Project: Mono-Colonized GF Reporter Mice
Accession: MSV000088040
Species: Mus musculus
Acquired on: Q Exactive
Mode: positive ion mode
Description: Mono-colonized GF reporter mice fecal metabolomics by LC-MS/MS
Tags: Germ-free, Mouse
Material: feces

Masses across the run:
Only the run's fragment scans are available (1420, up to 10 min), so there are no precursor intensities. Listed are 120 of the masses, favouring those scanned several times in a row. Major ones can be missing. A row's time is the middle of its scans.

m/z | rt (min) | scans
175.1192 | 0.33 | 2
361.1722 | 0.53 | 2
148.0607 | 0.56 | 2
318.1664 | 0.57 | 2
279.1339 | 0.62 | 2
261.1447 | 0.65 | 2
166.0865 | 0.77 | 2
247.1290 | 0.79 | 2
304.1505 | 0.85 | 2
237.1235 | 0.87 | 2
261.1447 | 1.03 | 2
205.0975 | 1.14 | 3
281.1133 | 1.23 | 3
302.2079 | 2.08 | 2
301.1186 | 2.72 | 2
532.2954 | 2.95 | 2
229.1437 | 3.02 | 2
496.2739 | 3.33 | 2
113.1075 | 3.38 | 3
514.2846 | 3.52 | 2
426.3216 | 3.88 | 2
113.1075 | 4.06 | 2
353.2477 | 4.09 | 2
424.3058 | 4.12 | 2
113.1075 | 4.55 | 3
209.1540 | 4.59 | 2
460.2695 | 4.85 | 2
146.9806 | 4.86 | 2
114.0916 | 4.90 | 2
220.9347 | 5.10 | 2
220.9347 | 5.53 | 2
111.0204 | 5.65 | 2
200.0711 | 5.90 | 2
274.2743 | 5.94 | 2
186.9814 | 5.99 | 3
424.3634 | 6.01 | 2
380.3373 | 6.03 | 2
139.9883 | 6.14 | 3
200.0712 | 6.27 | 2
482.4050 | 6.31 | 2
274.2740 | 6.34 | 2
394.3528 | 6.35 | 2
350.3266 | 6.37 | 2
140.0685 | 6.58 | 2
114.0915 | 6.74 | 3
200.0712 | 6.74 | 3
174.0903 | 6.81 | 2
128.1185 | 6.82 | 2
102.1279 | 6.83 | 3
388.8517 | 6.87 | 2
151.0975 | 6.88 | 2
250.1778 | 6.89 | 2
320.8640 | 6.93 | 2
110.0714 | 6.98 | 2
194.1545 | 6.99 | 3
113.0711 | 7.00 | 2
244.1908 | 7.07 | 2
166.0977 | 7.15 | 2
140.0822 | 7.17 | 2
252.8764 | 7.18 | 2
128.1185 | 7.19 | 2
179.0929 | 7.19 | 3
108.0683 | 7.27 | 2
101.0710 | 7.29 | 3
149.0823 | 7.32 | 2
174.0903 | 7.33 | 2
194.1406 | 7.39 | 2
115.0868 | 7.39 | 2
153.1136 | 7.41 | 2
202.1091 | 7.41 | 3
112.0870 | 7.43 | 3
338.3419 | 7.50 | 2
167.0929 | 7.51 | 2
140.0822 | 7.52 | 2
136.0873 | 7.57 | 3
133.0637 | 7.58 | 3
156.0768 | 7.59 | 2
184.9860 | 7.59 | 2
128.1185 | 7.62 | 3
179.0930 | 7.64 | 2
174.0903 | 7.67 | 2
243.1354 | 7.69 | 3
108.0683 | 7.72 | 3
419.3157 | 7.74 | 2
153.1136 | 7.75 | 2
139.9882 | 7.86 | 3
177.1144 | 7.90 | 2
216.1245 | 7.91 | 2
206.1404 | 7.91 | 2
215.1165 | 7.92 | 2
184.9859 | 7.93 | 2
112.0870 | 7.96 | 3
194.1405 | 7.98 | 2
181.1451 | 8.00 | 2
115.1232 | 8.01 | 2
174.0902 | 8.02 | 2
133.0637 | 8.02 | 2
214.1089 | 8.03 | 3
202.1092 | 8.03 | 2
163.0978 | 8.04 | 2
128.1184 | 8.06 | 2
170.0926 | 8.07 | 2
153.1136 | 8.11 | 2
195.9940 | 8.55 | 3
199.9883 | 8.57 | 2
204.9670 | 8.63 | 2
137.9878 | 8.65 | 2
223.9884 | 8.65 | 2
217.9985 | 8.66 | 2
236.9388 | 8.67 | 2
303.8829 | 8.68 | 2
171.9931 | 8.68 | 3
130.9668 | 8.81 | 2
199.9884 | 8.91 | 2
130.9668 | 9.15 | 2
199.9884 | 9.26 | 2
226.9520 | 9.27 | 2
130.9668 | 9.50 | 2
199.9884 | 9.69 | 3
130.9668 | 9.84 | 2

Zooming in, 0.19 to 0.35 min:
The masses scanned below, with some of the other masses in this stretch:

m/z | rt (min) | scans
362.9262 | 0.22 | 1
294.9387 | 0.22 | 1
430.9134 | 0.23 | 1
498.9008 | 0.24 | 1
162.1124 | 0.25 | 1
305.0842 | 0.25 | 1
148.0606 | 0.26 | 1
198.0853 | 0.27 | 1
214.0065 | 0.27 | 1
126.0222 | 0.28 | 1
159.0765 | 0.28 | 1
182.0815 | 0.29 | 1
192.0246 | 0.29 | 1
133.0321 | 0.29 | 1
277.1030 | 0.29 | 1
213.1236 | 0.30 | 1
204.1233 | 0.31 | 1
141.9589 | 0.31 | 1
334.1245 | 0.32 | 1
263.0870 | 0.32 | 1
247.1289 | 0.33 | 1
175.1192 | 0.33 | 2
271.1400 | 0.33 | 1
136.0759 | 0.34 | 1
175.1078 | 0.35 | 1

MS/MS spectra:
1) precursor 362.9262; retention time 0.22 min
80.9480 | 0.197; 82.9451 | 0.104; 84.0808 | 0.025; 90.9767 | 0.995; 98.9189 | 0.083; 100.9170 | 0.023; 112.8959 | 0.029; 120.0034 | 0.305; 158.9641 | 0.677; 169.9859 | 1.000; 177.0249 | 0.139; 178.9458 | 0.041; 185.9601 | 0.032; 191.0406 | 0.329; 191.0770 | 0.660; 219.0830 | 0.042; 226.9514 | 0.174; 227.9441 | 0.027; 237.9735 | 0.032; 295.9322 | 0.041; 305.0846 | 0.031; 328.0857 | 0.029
Reads as salt cluster ion. (p = 0.80)

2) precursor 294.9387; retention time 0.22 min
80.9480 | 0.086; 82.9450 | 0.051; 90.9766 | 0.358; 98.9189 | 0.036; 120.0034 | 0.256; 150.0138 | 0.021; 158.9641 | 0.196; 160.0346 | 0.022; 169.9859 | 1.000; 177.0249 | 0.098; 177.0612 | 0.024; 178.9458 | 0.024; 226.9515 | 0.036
Reads as salt cluster ion. (p = 0.97)

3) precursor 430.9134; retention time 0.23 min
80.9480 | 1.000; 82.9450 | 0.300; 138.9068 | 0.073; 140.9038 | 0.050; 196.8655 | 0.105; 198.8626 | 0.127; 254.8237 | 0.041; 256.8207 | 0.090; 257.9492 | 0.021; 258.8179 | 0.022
Reads as salt cluster ion. (p = 0.80)

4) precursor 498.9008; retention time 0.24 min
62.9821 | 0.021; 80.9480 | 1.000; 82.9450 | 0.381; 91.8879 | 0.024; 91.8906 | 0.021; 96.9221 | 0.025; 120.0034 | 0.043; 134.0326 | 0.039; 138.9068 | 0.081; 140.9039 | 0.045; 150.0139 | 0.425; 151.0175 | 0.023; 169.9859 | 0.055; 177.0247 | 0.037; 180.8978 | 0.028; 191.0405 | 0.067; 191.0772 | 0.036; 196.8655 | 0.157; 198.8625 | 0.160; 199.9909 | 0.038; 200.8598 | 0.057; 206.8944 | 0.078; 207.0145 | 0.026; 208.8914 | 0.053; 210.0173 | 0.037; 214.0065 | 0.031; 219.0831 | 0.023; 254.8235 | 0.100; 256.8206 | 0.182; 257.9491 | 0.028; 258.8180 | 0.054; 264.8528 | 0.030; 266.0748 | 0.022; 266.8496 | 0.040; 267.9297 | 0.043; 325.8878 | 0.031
Reads as salt cluster ion. (p = 0.80)

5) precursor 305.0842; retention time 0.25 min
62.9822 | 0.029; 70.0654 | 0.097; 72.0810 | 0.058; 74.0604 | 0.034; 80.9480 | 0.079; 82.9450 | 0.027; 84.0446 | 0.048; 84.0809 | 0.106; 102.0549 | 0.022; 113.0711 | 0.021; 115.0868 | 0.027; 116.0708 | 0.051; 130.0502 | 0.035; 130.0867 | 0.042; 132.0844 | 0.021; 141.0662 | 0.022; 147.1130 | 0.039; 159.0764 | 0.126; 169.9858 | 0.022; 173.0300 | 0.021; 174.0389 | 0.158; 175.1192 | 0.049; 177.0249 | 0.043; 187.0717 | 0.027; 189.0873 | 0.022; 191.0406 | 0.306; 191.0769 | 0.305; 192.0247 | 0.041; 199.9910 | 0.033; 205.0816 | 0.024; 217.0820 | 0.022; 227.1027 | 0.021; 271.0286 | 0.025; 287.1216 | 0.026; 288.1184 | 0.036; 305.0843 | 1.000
By mass alone: 159.0764 C6H11N2O3+, 141.0662 C6H9N2O2+, 130.0867 C6H12NO2+, 130.0502 C5H8NO3+, 116.0708 C5H10NO2+, 115.0868 C5H11N2O+, 113.0711 C5H9N2O+, 102.0549 C4H8NO2+, 84.0809 C5H10N+, 84.0446 C4H6NO+, 74.0604 C3H8NO+, 72.0810 C4H10N+, 70.0654 C4H8N+. Possible markers: 84.0809 (lysine or pipecolate immonium), 84.0446 (glutamate or glutamine fragment), 70.0654 (proline immonium). No formula scored well. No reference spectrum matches.

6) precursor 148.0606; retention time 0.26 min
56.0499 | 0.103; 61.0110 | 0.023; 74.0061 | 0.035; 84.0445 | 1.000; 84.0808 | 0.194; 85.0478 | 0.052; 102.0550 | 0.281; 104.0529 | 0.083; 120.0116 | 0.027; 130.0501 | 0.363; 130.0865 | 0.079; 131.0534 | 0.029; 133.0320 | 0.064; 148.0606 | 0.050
Putatively glutamic acid (C5H9NO4, [M+H]+): NC(CCC(=O)O)C(=O)O. Belongs to Organic acids and derivatives / Carboxylic acids and derivatives.
Peak formulas, by exact mass:
- 56.0499 = C3H6N+ loss of C2H4O4
- 84.0445 = C4H6NO+ loss of CH2O2 + H2O
- 102.0550 = C4H8NO2+ loss of CH2O2
- 130.0501 = C5H8NO3+ loss of H2O
- 148.0606 = precursor

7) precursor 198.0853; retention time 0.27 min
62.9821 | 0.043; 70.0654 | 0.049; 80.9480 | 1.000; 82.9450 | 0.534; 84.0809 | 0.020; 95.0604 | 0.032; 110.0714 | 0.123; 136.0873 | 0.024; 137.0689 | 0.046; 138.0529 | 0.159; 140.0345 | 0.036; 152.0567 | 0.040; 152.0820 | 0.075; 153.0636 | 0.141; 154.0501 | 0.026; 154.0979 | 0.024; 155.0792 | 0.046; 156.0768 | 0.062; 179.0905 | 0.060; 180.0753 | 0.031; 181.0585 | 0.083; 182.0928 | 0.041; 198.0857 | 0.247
C6H13N3O3, seen as [M+Na]+; assigned to Citrulline, NC(=O)NCCCC(N)C(=O)O. Some main peaks are unassigned, so the spectrum may be mixed.

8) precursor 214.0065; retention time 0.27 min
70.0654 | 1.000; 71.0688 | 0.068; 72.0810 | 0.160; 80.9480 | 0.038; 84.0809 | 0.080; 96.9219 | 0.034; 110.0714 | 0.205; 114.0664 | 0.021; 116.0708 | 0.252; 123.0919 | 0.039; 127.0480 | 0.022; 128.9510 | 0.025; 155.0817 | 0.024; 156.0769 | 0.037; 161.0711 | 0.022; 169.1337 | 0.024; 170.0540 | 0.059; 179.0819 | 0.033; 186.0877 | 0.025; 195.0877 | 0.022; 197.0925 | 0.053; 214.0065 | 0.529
No formula scored well. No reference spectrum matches.

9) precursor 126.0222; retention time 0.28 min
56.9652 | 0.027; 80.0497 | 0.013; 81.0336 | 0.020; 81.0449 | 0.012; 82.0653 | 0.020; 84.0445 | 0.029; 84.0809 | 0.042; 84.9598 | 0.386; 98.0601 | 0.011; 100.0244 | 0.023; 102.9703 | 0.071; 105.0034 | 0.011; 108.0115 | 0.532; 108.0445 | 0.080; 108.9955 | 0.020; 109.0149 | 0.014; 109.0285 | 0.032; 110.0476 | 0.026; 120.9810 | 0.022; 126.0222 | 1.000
Likely Taurine, NCCS(=O)(=O)O (C2H7NO3S, [M+H]+).

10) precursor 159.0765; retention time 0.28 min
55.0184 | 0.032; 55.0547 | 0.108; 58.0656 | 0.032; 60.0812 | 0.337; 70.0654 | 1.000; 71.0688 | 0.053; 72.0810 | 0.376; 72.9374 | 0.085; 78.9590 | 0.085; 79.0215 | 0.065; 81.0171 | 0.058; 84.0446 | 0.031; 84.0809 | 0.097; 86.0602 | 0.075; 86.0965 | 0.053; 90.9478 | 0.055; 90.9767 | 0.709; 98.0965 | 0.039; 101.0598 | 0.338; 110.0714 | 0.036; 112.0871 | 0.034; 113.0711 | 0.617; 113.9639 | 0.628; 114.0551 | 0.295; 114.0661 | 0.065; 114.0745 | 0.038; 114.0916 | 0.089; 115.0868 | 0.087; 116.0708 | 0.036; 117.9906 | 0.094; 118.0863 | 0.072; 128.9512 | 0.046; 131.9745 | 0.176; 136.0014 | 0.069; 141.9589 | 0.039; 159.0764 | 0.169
Likely formula C6H10N2O3 ([M+H]+, ion C6H11N2O3+). (p = 0.88). Class: Carboxylic acids and derivatives.
Peak formulas, by exact mass:
- 55.0547 = C4H7+
- 60.0812 = C3H10N+ loss of C3HNO3
- 70.0654 = C4H8N+ loss of C2H3NO3
- 72.0810 = C4H10N+ loss of C2HNO3
- 84.0809 = C5H10N+ loss of CHNO3
- 86.0602 = C4H8NO+ loss of C2H3NO2
- 101.0598 = C5H9O2+ loss of CH2N2O
- 113.0711 = C5H9N2O+ loss of CH2O2
- 114.0551 = C5H8NO2+ loss of CH3NO
- 115.0868 = C5H11N2O+ loss of CO2
- 159.0764 = precursor

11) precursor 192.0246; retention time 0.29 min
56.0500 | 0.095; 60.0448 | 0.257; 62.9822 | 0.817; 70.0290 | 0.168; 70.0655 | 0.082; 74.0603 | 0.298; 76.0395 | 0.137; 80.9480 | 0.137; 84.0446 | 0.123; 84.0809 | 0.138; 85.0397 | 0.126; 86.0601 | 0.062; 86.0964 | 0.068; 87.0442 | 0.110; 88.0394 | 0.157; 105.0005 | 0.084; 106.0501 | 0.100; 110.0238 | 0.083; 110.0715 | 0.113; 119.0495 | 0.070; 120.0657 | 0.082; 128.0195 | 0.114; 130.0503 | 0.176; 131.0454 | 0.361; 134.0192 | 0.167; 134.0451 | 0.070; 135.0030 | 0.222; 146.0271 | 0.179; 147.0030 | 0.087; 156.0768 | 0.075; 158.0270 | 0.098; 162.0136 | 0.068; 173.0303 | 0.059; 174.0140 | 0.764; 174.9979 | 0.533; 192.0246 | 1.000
Appears at about the same time as scan 6, and together they fit one molecule, C5H9NO4, as [M+H]+ there and [M+2Na-H]+ here. Going by this scan only: Losses from the precursor: NH3 to 174.9979, H2O to 174.0140, CH3NO to 147.0030, C5H7NO3 to 62.9822. No formula scored well. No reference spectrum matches.

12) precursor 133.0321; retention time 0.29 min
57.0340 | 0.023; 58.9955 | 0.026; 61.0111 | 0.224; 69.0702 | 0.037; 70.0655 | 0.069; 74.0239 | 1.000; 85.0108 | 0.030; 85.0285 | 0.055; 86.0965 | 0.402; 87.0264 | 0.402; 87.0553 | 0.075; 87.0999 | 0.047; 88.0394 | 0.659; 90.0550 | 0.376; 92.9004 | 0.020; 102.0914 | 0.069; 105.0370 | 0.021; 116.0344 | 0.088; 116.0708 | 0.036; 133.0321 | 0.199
Losses from the precursor: CH2O2 to 87.0264. By mass alone: 87.0553 C3H7N2O+, 85.0285 C4H5O2+. No formula scored well. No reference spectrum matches.

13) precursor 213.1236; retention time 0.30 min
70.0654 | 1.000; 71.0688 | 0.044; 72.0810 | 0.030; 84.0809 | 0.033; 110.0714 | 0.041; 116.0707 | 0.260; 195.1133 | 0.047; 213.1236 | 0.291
[M+H]+ of C10H16N2O3; a weak lead is Pro-Pro, O=C(O)C1CCCN1C(=O)C1CCCN1 or something close to it. (p = 0.57). Class: Carboxylic acids and derivatives.
Peak formulas, by exact mass:
- 70.0654 = C4H8N+
- 116.0707 = C5H10NO2+ loss of C5H7NO
- 195.1133 = C10H15N2O2+ loss of H2O
- 213.1236 = precursor

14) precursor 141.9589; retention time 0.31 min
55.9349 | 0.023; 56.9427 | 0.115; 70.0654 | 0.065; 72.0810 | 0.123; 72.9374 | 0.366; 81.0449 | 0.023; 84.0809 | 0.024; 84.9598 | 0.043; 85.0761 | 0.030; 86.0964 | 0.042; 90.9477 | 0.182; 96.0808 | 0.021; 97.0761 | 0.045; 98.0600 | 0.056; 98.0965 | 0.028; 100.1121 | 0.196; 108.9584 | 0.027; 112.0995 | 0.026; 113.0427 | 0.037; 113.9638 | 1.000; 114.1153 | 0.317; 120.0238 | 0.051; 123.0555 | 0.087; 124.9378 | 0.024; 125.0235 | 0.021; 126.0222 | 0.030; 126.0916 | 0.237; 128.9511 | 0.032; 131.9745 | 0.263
Reads as inorganic or metal-containing ion. (p = 0.80)

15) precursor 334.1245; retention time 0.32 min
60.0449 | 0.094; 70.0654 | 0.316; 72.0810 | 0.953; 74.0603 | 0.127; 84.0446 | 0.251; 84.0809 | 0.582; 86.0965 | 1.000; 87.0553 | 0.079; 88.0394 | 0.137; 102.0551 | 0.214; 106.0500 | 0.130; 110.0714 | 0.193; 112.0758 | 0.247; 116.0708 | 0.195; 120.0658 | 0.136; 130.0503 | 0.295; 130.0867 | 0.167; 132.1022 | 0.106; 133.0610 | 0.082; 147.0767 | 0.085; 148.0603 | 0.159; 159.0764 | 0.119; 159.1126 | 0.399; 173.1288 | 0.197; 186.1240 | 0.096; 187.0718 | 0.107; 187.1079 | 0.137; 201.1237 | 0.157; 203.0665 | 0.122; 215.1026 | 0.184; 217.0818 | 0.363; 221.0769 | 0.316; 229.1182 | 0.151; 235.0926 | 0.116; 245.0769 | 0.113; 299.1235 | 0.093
[M+H]+ of C12H19N3O8; a weak lead is Asp-Ala-Glu, CC(NC(=O)C(N)CC(=O)O)C(=O)NC(CCC(=O)O)C(=O)O or something close to it. (p = 0.50).
Peak formulas, by exact mass:
- 60.0449 = C2H6NO+
- 70.0654 = C4H8N+
- 72.0810 = C4H10N+
- 74.0603 = C3H8NO+
- 84.0446 = C4H6NO+
- 84.0809 = C5H10N+
- 86.0965 = C5H12N+
- 87.0553 = C3H7N2O+
- 88.0394 = C3H6NO2+
- 102.0551 = C4H8NO2+
- 106.0500 = C3H8NO3+
- 110.0714 = C5H8N3+
- 112.0758 = C6H10NO+
- 116.0708 = C5H10NO2+
- 120.0658 = C4H10NO3+
- 130.0503 = C5H8NO3+
- 130.0867 = C6H12NO2+
- 132.1022 = C6H14NO2+
- 133.0610 = C4H9N2O3+
- 147.0767 = C5H11N2O3+
- 148.0603 = C5H10NO4+
- 159.0764 = C6H11N2O3+
- 159.1126 = C7H15N2O2+
- 173.1288 = C8H17N2O2+
- 186.1240 = C8H16N3O2+
- 187.0718 = C7H11N2O4+
- 187.1079 = C8H15N2O3+
- 201.1237 = C9H17N2O3+
- 203.0665 = C7H11N2O5+
- 215.1026 = C9H15N2O4+
- 217.0818 = C8H13N2O5+
- 221.0769 = C7H13N2O6+
- 229.1182 = C10H17N2O4+
- 235.0926 = C8H15N2O6+ loss of C4H5NO2
- 245.0769 = C9H13N2O6+ loss of C3H7NO2

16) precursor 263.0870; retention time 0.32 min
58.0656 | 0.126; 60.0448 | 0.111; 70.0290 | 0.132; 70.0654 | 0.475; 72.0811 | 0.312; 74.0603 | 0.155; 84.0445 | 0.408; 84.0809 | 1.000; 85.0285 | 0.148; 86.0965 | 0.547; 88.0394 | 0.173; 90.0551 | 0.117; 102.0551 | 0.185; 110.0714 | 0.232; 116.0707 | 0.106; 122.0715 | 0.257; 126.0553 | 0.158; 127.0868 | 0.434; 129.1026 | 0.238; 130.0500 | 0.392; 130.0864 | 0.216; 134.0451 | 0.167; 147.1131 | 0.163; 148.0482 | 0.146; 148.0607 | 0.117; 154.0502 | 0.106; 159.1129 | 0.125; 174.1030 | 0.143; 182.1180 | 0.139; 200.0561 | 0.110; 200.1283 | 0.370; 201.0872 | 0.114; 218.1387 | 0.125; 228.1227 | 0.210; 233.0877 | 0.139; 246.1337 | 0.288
[M+H]+ of C9H14N2O7; a weak lead is Asp-Glu, NC(CC(=O)O)C(=O)NC(CCC(=O)O)C(=O)O or something close to it. A better scan would help confirm this. (p = 0.59).
Peak formulas, by exact mass:
- 58.0656 = C3H8N+
- 60.0448 = C2H6NO+
- 70.0290 = C3H4NO+
- 70.0654 = C4H8N+
- 72.0811 = C4H10N+
- 74.0603 = C3H8NO+
- 84.0445 = C4H6NO+
- 84.0809 = C5H10N+
- 85.0285 = C4H5O2+
- 86.0965 = C5H12N+
- 88.0394 = C3H6NO2+
- 90.0551 = C3H8NO2+
- 102.0551 = C4H8NO2+
- 116.0707 = C5H10NO2+
- 126.0553 = C6H8NO2+
- 127.0868 = C6H11N2O+
- 129.1026 = C6H13N2O+
- 130.0500 = C5H8NO3+
- 130.0864 = C6H12NO2+
- 134.0451 = C4H8NO4+
- 147.1131 = C6H15N2O2+
- 148.0607 = C5H10NO4+
- 154.0502 = C7H8NO3+
- 200.0561 = C8H10NO5+ loss of CH5NO2
- 201.0872 = C8H13N2O4+ loss of CH2O3

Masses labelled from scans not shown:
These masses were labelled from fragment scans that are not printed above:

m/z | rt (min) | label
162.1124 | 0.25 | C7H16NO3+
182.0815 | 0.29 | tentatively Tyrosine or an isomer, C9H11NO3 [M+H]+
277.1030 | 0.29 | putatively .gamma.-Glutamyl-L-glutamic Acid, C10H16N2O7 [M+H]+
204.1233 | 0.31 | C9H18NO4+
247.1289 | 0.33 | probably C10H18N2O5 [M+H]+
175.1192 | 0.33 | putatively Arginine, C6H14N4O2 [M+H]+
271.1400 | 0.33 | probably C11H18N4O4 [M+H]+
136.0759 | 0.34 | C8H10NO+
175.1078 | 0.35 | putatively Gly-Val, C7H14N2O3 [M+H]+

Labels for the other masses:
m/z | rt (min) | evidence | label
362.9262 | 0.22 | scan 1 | probably a salt cluster ion
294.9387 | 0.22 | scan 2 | probably a salt cluster ion
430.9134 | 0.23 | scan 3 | probably a salt cluster ion
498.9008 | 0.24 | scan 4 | probably a salt cluster ion
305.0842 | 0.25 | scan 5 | unlabelled
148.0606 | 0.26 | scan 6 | putatively glutamic acid, C5H9NO4 [M+H]+
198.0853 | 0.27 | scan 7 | likely Citrulline, C6H13N3O3 [M+Na]+ (the spectrum may be mixed)
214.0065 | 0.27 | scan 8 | unlabelled
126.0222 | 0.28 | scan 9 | likely Taurine, C2H7NO3S [M+H]+
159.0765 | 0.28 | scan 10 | probably C6H10N2O3 [M+H]+
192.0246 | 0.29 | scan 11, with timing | probably [M+2Na-H]+ of the molecule that gives 148.0606 (putatively glutamic acid)
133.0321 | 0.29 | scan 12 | unlabelled
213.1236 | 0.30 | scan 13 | tentatively Pro-Pro or an isomer, C10H16N2O3 [M+H]+
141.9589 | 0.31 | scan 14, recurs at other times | probably an inorganic or metal-containing ion (perhaps background, or a peak's tail)
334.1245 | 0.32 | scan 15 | tentatively Asp-Ala-Glu or an isomer, C12H19N3O8 [M+H]+
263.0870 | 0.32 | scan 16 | tentatively Asp-Glu or an isomer, C9H14N2O7 [M+H]+

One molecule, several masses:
- At 0.26 min, 2 masses probably come from one molecule, putatively glutamic acid (C5H9NO4): 148.0606 [M+H]+ and 192.0246 [M+2Na-H]+.